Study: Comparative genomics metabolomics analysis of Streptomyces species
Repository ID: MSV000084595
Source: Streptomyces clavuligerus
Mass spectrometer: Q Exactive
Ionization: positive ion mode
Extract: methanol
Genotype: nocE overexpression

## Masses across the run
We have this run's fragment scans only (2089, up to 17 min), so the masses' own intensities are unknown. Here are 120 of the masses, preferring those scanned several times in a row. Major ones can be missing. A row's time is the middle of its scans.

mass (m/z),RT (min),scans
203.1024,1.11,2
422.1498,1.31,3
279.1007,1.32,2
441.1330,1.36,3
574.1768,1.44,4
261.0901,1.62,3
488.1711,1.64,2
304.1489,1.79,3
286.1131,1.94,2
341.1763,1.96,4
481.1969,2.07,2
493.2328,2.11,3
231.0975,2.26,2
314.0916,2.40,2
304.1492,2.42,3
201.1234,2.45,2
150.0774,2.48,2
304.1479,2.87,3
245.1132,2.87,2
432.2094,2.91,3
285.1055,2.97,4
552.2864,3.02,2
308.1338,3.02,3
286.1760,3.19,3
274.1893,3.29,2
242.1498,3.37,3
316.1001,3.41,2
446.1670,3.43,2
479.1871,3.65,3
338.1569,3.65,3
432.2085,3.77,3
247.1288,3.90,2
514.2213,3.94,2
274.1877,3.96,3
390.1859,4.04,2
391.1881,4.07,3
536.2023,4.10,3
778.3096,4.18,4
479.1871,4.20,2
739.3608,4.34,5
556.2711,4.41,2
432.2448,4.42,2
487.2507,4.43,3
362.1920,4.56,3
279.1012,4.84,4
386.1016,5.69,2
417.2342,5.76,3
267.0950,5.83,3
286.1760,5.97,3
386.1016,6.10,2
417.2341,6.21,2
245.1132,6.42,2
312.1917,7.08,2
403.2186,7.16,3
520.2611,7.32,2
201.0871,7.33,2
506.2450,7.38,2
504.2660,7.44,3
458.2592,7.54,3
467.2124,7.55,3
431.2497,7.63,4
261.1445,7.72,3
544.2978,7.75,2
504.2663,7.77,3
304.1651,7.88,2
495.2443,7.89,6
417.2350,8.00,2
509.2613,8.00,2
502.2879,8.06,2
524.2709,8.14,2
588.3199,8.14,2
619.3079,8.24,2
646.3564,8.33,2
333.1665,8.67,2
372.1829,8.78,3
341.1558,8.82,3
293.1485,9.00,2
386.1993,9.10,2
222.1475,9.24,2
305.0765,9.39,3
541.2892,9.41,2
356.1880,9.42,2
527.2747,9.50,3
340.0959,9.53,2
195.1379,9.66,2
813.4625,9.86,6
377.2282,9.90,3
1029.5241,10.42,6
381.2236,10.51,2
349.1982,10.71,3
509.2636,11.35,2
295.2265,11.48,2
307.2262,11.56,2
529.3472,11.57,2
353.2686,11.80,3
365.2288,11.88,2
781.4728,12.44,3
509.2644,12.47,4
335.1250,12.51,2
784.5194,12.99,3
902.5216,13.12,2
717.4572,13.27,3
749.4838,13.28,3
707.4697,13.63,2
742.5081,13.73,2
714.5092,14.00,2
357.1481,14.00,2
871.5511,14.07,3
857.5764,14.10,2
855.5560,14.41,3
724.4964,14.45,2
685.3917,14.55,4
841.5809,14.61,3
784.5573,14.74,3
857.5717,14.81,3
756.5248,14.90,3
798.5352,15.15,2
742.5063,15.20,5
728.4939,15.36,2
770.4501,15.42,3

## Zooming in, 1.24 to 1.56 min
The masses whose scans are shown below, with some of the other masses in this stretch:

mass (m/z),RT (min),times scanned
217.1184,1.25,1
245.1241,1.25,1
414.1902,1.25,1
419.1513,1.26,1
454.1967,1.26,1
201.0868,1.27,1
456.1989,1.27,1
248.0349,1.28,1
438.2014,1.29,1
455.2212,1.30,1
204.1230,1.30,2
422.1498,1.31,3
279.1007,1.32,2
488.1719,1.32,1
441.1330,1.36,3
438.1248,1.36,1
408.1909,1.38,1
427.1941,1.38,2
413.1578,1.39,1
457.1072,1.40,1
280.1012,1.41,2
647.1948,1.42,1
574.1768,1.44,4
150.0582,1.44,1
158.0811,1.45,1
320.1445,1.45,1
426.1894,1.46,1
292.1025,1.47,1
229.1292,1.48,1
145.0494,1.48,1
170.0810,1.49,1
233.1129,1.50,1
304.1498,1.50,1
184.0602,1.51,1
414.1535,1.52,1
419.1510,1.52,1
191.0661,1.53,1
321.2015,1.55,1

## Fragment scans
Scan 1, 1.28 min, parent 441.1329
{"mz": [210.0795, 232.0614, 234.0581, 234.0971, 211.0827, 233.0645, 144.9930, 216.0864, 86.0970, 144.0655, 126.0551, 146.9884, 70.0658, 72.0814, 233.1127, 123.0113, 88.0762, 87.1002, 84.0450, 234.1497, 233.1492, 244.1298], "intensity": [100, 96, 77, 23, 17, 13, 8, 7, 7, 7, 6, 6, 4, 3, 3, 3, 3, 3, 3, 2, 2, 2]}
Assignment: Best ion formula, uncertain: C14H30N2NaO8S2+. Confidence 0.86.
Assigned peaks:
70.0658 C4H8N+
86.0970 C5H12N+
126.0551 C6H8NO2+
144.0655 C6H10NO3+
144.9930 C3H6NaO3S+
210.0795 C7H16NO4S+
234.0971 C9H16NO6+

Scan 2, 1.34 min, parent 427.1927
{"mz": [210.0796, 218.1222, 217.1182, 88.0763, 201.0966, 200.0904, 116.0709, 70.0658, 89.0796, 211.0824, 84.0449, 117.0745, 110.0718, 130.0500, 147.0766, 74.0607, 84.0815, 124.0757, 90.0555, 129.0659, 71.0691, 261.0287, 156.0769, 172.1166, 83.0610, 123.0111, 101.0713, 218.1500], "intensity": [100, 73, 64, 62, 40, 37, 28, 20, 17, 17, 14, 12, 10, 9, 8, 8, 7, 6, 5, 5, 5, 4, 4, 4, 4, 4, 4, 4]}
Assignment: Low-mass fragments fit 147.0766 C5H11N2O3+, 130.0500 C5H8NO3+, 124.0757 C7H10NO+, 116.0709 C5H10NO2+, 110.0718 C5H8N3+, 90.0555 C3H8NO2+, 88.0763 C4H10NO+, 84.0815 C5H10N+, 84.0449 C4H6NO+, 74.0607 C3H8NO+, 70.0658 C4H8N+. Commonly read as 70.0658 (proline immonium), though other structures fit.

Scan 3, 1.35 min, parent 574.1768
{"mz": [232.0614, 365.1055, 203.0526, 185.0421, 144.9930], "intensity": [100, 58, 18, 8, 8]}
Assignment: No annotation.

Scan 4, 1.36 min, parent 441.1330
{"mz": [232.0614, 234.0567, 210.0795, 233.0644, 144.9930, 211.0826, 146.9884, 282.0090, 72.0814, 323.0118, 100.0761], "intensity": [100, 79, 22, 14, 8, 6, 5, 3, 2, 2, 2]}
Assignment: Best ion formula, uncertain: C14H30N2NaO8S2+. Confidence 0.86.
Assigned peaks:
144.9930 C3H6NaO3S+
210.0795 C7H16NO4S+

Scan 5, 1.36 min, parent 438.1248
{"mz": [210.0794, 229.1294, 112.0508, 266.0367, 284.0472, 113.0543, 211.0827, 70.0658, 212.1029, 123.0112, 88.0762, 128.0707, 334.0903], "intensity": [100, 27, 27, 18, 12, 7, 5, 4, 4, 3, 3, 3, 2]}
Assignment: Low-mass fragments fit 112.0508 C4H6N3O+. Ranked ion formulas (unconfirmed): C17H20N5O9+, score 0.14.

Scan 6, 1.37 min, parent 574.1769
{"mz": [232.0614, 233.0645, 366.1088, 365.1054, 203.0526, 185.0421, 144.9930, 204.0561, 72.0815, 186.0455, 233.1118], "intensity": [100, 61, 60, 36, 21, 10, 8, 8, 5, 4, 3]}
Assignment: Ranked ion formulas (unconfirmed): C32H27F3N3O2S+, score 0.50. The first would be C32H26F3N3O2S as [M+H]+. Assuming C32H27F3N3O2S+: fragment formulas: 233.0645 C13H13O2S+, 203.0526 C12H11OS+, 72.0815 C4H10N+.

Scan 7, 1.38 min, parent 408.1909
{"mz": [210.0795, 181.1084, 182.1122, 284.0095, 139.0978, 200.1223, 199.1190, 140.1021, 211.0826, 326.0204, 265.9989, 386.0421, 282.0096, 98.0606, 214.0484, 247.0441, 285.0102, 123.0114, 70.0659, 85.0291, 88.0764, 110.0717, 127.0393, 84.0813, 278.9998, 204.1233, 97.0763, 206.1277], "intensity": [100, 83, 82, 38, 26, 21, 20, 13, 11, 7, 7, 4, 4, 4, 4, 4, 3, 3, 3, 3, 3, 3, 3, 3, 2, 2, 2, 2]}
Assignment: Low-mass fragments fit 139.0978 C6H11N4+. Ranked ion formulas (unconfirmed): C15H30N5O6S+, score 0.14.

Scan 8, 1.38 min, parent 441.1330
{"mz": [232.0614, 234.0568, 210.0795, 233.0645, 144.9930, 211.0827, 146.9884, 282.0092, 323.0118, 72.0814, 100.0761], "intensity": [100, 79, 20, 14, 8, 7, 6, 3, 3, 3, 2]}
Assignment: Best ion formula, uncertain: C14H30N2NaO8S2+. Confidence 0.86.
Assigned peaks:
144.9930 C3H6NaO3S+
210.0795 C7H16NO4S+

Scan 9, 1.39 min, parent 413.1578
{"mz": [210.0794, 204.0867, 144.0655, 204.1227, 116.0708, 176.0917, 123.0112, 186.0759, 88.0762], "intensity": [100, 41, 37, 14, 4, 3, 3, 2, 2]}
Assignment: Mass differences fit C8H13NO5 to 210.0794. Low-mass fragments fit 144.0655 C6H10NO3+.

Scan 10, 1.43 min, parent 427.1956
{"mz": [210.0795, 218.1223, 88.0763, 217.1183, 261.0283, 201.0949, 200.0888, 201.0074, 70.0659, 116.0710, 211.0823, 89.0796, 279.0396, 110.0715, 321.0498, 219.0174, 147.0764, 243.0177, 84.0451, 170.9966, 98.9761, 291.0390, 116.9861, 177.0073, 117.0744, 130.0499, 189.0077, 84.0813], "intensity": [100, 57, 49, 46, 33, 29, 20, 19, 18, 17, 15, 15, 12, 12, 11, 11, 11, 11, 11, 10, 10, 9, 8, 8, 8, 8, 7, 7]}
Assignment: Low-mass fragments fit 147.0764 C5H11N2O3+, 130.0499 C5H8NO3+, 116.0710 C5H10NO2+, 110.0715 C5H8N3+, 88.0763 C4H10NO+, 84.0813 C5H10N+, 84.0451 C4H6NO+.

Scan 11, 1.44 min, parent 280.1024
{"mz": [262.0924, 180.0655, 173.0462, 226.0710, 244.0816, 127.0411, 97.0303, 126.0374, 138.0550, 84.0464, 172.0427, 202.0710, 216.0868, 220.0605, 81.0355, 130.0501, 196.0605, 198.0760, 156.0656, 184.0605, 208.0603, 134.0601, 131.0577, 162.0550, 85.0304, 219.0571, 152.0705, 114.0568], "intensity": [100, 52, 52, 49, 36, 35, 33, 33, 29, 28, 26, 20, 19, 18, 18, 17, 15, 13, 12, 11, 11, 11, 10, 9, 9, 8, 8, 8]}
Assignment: Mass differences fit H2O to 262.0924, 2 H2O to 244.0816, 3 H2O to 226.0710, CH2O2 + H2O to 216.0868. Low-mass fragments fit 156.0656 C7H10NO3+, 130.0501 C5H8NO3+.

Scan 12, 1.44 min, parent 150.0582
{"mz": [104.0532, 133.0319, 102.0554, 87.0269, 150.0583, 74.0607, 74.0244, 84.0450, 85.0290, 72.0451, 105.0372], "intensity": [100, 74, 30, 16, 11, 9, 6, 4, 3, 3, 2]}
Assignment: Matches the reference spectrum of Methionine. Formula C5H11NO2S, ion [M+H]+, structure CSCCC(N)C(=O)O.
Assigned peaks:
74.0244 C2H4NO2+ loss of C3H8S
74.0607 C3H8NO+ loss of C2H4OS
84.0450 C4H6NO+
85.0290 C4H5O2+
87.0269 C4H7S+ loss of CH5NO2
102.0554 C4H8NO2+ loss of CH4S
104.0532 C4H10NS+ loss of CH2O2
105.0372 C4H9OS+ loss of CH3NO
133.0319 C5H9O2S+ loss of NH3
150.0583 precursor

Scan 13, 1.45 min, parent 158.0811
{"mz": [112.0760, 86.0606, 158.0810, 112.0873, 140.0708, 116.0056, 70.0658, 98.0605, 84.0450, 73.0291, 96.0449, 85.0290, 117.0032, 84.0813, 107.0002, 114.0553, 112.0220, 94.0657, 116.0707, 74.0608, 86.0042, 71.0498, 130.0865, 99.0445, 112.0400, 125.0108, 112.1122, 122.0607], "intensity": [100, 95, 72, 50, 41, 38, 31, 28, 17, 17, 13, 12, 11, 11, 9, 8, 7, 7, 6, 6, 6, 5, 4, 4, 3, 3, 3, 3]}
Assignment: Ion formula C7H12NO3+; adduct and structure open. Confidence 0.98.
Assigned peaks:
70.0658 C4H8N+ loss of C3H4O3
71.0498 C4H7O+ loss of C3H5NO2
73.0291 C3H5O2+ loss of C4H7NO
74.0608 C3H8NO+ loss of C4H4O2
84.0450 C4H6NO+ loss of C3H6O2
84.0813 C5H10N+ loss of C2H2O3
85.0290 C4H5O2+ loss of C3H7NO
86.0606 C4H8NO+ loss of C3H4O2
94.0657 C6H8N+ loss of CH2O2 + H2O
96.0449 C5H6NO+ loss of C2H6O2
98.0605 C5H8NO+ loss of C2H4O2
112.0760 C6H10NO+ loss of CH2O2
114.0553 C5H8NO2+ loss of C2H4O
116.0707 C5H10NO2+ loss of C2H2O
130.0865 C6H12NO2+ loss of CO
140.0708 C7H10NO2+ loss of H2O
158.0810 precursor

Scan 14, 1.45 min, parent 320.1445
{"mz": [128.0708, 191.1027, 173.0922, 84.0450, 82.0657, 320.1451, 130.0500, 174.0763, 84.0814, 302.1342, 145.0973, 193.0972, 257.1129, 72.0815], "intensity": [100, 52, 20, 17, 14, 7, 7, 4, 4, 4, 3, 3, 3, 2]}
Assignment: [M+H]+ of C12H21N3O7; best candidate, uncertain: gamma-glutamyl-meso-diaminopimelic acid, NC(CCCC(NC(=O)CCC(N)C(=O)O)C(=O)O)C(=O)O. Confidence 0.67.
Assigned peaks:
82.0657 C5H8N+
84.0450 C4H6NO+
84.0814 C5H10N+
128.0708 C6H10NO2+ loss of C6H12N2O5
130.0500 C5H8NO3+ loss of C7H14N2O4
173.0922 C7H13N2O3+ loss of C5H9NO4
174.0763 C7H12NO4+ loss of C5H10N2O3
191.1027 C7H15N2O4+ loss of C5H7NO3
320.1451 precursor
Chance of each structure for C12H21N3O7 [M+H]+:
gamma-glutamyl-meso-diaminopimelic acid, NC(CCCC(NC(=O)CCC(N)C(=O)O)C(=O)O)C(=O)O: 67%
NC(CCCC(N)C(=O)OC(=O)C(N)CCC(=O)O)C(=O)O: 4%
something else: 29%

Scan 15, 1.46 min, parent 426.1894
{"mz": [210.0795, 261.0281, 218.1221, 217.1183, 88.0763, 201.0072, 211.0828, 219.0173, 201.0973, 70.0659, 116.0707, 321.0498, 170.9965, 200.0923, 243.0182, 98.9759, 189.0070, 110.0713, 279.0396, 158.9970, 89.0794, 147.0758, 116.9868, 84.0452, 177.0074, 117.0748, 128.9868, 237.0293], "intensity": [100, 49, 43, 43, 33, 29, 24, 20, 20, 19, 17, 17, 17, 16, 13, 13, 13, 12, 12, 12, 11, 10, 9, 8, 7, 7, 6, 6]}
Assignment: Low-mass fragments fit 116.0707 C5H10NO2+, 110.0713 C5H8N3+, 88.0763 C4H10NO+.

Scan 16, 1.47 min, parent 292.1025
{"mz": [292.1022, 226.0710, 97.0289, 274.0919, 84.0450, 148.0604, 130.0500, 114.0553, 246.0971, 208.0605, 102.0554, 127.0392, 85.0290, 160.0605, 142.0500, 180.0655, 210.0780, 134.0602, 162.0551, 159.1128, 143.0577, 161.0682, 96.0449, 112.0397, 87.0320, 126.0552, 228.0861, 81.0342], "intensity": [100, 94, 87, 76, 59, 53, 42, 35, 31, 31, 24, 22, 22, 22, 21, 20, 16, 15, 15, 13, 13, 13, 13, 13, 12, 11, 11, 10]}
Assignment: Ion formula C11H18NO8+; adduct and structure open. Confidence 1.00.
Assigned peaks:
81.0342 C5H5O+
84.0450 C4H6NO+
85.0290 C4H5O2+
96.0449 C5H6NO+ loss of C6H12O7
97.0289 C5H5O2+ loss of C6H13NO6
102.0554 C4H8NO2+ loss of C7H10O6
112.0397 C5H6NO2+ loss of C6H12O6
114.0553 C5H8NO2+ loss of C6H10O6
126.0552 C6H8NO2+ loss of C5H10O6
127.0392 C6H7O3+ loss of C5H11NO5
130.0500 C5H8NO3+ loss of C6H10O5
134.0602 C8H8NO+
142.0500 C6H8NO3+ loss of C5H10O5
148.0604 C5H10NO4+ loss of C6H8O4
160.0605 C6H10NO4+ loss of C5H8O4
162.0551 C9H8NO2+
180.0655 C9H10NO3+
208.0605 C10H10NO4+
226.0710 C10H12NO5+
246.0971 C10H16NO6+ loss of CH2O2
274.0919 C11H16NO7+ loss of H2O
292.1022 precursor

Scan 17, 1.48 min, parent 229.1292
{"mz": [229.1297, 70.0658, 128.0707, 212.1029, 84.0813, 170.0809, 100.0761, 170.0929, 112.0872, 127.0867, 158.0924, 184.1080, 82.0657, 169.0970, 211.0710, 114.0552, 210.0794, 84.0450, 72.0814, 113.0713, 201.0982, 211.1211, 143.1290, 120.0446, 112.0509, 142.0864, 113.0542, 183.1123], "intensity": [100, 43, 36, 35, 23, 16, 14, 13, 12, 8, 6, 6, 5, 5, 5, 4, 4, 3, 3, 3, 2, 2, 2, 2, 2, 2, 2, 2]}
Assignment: C9H17N4O3+; most likely C9H16N4O3 as [M+H]+. No structure assigned. Confidence 0.77.
Assigned peaks:
70.0658 C4H8N+ loss of C5H9N3O3
72.0814 C4H10N+ loss of C5H7N3O3
82.0657 C5H8N+ loss of C4H9N3O3
84.0450 C4H6NO+ loss of C5H11N3O2
84.0813 C5H10N+ loss of C4H7N3O3
100.0761 C5H10NO+ loss of C4H7N3O2
112.0509 C4H6N3O+ loss of C5H11NO2
112.0872 C5H10N3+ loss of C4H7NO3
113.0713 C5H9N2O+ loss of C4H8N2O2
114.0552 C5H8NO2+ loss of C4H9N3O
120.0446 C7H6NO+
127.0867 C6H11N2O+ loss of C3H6N2O2
128.0707 C6H10NO2+ loss of C3H7N3O
142.0864 C7H12NO2+ loss of C2H5N3O
143.1290 C6H15N4+ loss of C3H2O3
158.0924 C6H12N3O2+ loss of C3H5NO
169.0970 C8H13N2O2+ loss of CH4N2O
170.0809 C8H12NO3+ loss of CH5N3
170.0929 C7H12N3O2+ loss of C2H5NO
184.1080 C8H14N3O2+ loss of CH3NO
201.0982 C7H13N4O3+ loss of C2H4
212.1029 C9H14N3O3+ loss of NH3
229.1297 precursor

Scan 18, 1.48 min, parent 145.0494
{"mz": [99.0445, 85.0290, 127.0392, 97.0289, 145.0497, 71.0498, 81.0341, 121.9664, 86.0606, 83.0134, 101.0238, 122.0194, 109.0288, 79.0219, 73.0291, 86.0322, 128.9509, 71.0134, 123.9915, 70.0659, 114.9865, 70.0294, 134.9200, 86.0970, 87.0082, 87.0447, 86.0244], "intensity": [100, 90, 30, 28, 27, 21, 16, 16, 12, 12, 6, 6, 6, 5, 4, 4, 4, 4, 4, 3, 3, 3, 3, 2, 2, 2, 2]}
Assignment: Ion formula C6H9O4+; adduct and structure open. Confidence 1.00.
Assigned peaks:
71.0498 C4H7O+ loss of C2H2O3
73.0291 C3H5O2+ loss of C3H4O2
81.0341 C5H5O+ loss of CH2O2 + H2O
83.0134 C4H3O2+ loss of C2H6O2
85.0290 C4H5O2+ loss of C2H4O2
97.0289 C5H5O2+ loss of CH4O2
99.0445 C5H7O2+ loss of CH2O2
101.0238 C4H5O3+ loss of C2H4O
109.0288 C6H5O2+ loss of 2 H2O
127.0392 C6H7O3+ loss of H2O
145.0497 precursor

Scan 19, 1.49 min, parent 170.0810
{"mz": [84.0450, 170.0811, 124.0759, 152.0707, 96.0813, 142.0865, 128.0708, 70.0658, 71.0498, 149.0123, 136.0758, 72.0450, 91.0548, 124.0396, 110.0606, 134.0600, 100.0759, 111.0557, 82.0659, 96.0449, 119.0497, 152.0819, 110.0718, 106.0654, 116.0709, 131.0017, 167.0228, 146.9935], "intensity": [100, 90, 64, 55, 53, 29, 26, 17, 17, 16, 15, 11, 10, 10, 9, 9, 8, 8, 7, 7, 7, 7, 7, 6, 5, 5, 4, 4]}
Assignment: Ion formula C8H12NO3+; adduct and structure open. Confidence 1.00.
Assigned peaks:
70.0658 C4H8N+ loss of C4H4O3
71.0498 C4H7O+ loss of C4H5NO2
72.0450 C3H6NO+ loss of C5H6O2
82.0659 C5H8N+ loss of C3H4O3
84.0450 C4H6NO+ loss of C4H6O2
91.0548 C7H7+ loss of CH5NO3
96.0449 C5H6NO+ loss of C3H6O2
96.0813 C6H10N+ loss of C2H2O3
100.0759 C5H10NO+ loss of C3H2O2
106.0654 C7H8N+ loss of CH2O2 + H2O
110.0606 C6H8NO+ loss of C2H4O2
116.0709 C5H10NO2+ loss of C3H2O
124.0396 C6H6NO2+ loss of C2H6O
124.0759 C7H10NO+ loss of CH2O2
128.0708 C6H10NO2+ loss of C2H2O
134.0600 C8H8NO+ loss of 2 H2O
142.0865 C7H12NO2+ loss of CO
152.0707 C8H10NO2+ loss of H2O
170.0811 precursor

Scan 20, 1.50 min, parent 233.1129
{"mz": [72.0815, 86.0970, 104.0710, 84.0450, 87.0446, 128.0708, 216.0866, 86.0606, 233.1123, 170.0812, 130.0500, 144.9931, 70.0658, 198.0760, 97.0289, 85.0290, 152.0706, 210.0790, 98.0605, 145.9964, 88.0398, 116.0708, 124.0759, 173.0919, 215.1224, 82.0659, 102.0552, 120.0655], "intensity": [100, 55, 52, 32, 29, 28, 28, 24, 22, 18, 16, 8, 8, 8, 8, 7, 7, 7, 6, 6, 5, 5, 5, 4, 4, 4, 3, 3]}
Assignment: C9H17N2O5+; most likely C9H16N2O5 as [M+H]+. No structure assigned. Confidence 0.94. Class: Carboxylic acids and derivatives.
Assigned peaks:
70.0658 C4H8N+ loss of C5H9NO5
72.0815 C4H10N+ loss of C5H7NO5
84.0450 C4H6NO+ loss of C5H11NO4
85.0290 C4H5O2+ loss of C5H12N2O3
86.0606 C4H8NO+ loss of C5H9NO4
86.0970 C5H12N+ loss of C4H5NO5
87.0446 C4H7O2+ loss of C5H10N2O3
88.0398 C3H6NO2+ loss of C6H11NO3
97.0289 C5H5O2+ loss of C4H12N2O3
98.0605 C5H8NO+ loss of C4H9NO4
104.0710 C4H10NO2+ loss of C5H7NO3
116.0708 C5H10NO2+ loss of C4H7NO3
124.0759 C7H10NO+ loss of C2H7NO4
128.0708 C6H10NO2+ loss of C3H7NO3
130.0500 C5H8NO3+ loss of C4H9NO2
152.0706 C8H10NO2+
170.0812 C8H12NO3+ loss of CH5NO2
198.0760 C9H12NO4+ loss of H2O + NH3
216.0866 C9H14NO5+ loss of NH3
233.1123 precursor

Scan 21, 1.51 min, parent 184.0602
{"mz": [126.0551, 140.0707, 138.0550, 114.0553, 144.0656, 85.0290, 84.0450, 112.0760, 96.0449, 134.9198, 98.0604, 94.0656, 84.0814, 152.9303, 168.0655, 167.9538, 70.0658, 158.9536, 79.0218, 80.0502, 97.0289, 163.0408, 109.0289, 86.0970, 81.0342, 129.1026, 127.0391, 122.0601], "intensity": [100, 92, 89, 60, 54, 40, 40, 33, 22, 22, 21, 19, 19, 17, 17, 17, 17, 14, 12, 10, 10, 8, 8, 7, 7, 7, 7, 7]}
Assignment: Ion formula C8H10NO4+; adduct and structure open. Confidence 0.99.
Assigned peaks:
70.0658 C4H8N+ loss of C4H2O4
80.0502 C5H6N+ loss of C3H4O4
81.0342 C5H5O+ loss of C3H5NO3
84.0450 C4H6NO+ loss of C4H4O3
84.0814 C5H10N+ loss of C3O4
85.0290 C4H5O2+ loss of C4H5NO2
94.0656 C6H8N+ loss of C2H2O4
96.0449 C5H6NO+ loss of C3H4O3
97.0289 C5H5O2+ loss of C3H5NO2
98.0604 C5H8NO+ loss of C3H2O3
109.0289 C6H5O2+ loss of C2H5NO2
112.0760 C6H10NO+ loss of C2O3
114.0553 C5H8NO2+ loss of C3H2O2
122.0601 C7H8NO+ loss of CH2O3
126.0551 C6H8NO2+ loss of C2H2O2
127.0391 C6H7O3+ loss of C2H3NO
138.0550 C7H8NO2+ loss of CH2O2
140.0707 C7H10NO2+ loss of CO2

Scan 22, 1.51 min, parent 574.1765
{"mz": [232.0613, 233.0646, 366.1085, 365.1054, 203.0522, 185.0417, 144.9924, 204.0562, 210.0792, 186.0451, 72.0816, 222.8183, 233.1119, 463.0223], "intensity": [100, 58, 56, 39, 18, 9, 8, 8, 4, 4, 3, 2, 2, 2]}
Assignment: Unassigned.

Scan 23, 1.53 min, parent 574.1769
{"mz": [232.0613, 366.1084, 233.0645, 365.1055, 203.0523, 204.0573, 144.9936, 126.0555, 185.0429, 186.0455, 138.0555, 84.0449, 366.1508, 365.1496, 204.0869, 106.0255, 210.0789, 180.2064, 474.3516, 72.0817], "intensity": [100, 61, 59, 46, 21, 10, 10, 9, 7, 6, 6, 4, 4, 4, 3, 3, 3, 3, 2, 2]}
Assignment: Low-mass fragments fit 138.0555 C7H8NO2+, 126.0555 C6H8NO2+.

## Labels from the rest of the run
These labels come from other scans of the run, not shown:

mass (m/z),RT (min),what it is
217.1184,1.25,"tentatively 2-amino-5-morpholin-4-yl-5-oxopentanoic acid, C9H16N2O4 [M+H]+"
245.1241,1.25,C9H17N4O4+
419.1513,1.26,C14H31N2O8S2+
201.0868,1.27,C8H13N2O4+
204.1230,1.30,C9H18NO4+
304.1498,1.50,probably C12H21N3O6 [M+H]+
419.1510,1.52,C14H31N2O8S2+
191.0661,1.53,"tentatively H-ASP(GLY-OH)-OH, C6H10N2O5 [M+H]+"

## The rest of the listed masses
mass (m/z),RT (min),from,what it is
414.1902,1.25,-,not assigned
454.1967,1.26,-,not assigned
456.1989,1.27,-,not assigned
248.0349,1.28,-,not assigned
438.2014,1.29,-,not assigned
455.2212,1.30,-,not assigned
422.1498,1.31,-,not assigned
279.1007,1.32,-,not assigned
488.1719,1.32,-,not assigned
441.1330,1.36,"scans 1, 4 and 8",tentatively C14H30N2NaO8S2+
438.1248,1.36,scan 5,not assigned
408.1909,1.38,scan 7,not assigned
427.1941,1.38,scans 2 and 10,not assigned
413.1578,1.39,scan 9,not assigned
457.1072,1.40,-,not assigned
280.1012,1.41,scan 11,not assigned
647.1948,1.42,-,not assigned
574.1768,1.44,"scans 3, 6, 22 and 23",not assigned
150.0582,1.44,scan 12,"putatively Methionine, C5H11NO2S [M+H]+"
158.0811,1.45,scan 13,C7H12NO3+
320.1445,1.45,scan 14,"tentatively gamma-glutamyl-meso-diaminopimelic acid, C12H21N3O7 [M+H]+"
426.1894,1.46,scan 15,not assigned
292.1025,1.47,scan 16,C11H18NO8+
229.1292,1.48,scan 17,probably C9H16N4O3 [M+H]+
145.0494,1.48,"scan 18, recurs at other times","C6H9O4+ (perhaps background, or a peak's tail)"
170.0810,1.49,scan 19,C8H12NO3+
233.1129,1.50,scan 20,probably C9H16N2O5 [M+H]+
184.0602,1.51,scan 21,C8H10NO4+
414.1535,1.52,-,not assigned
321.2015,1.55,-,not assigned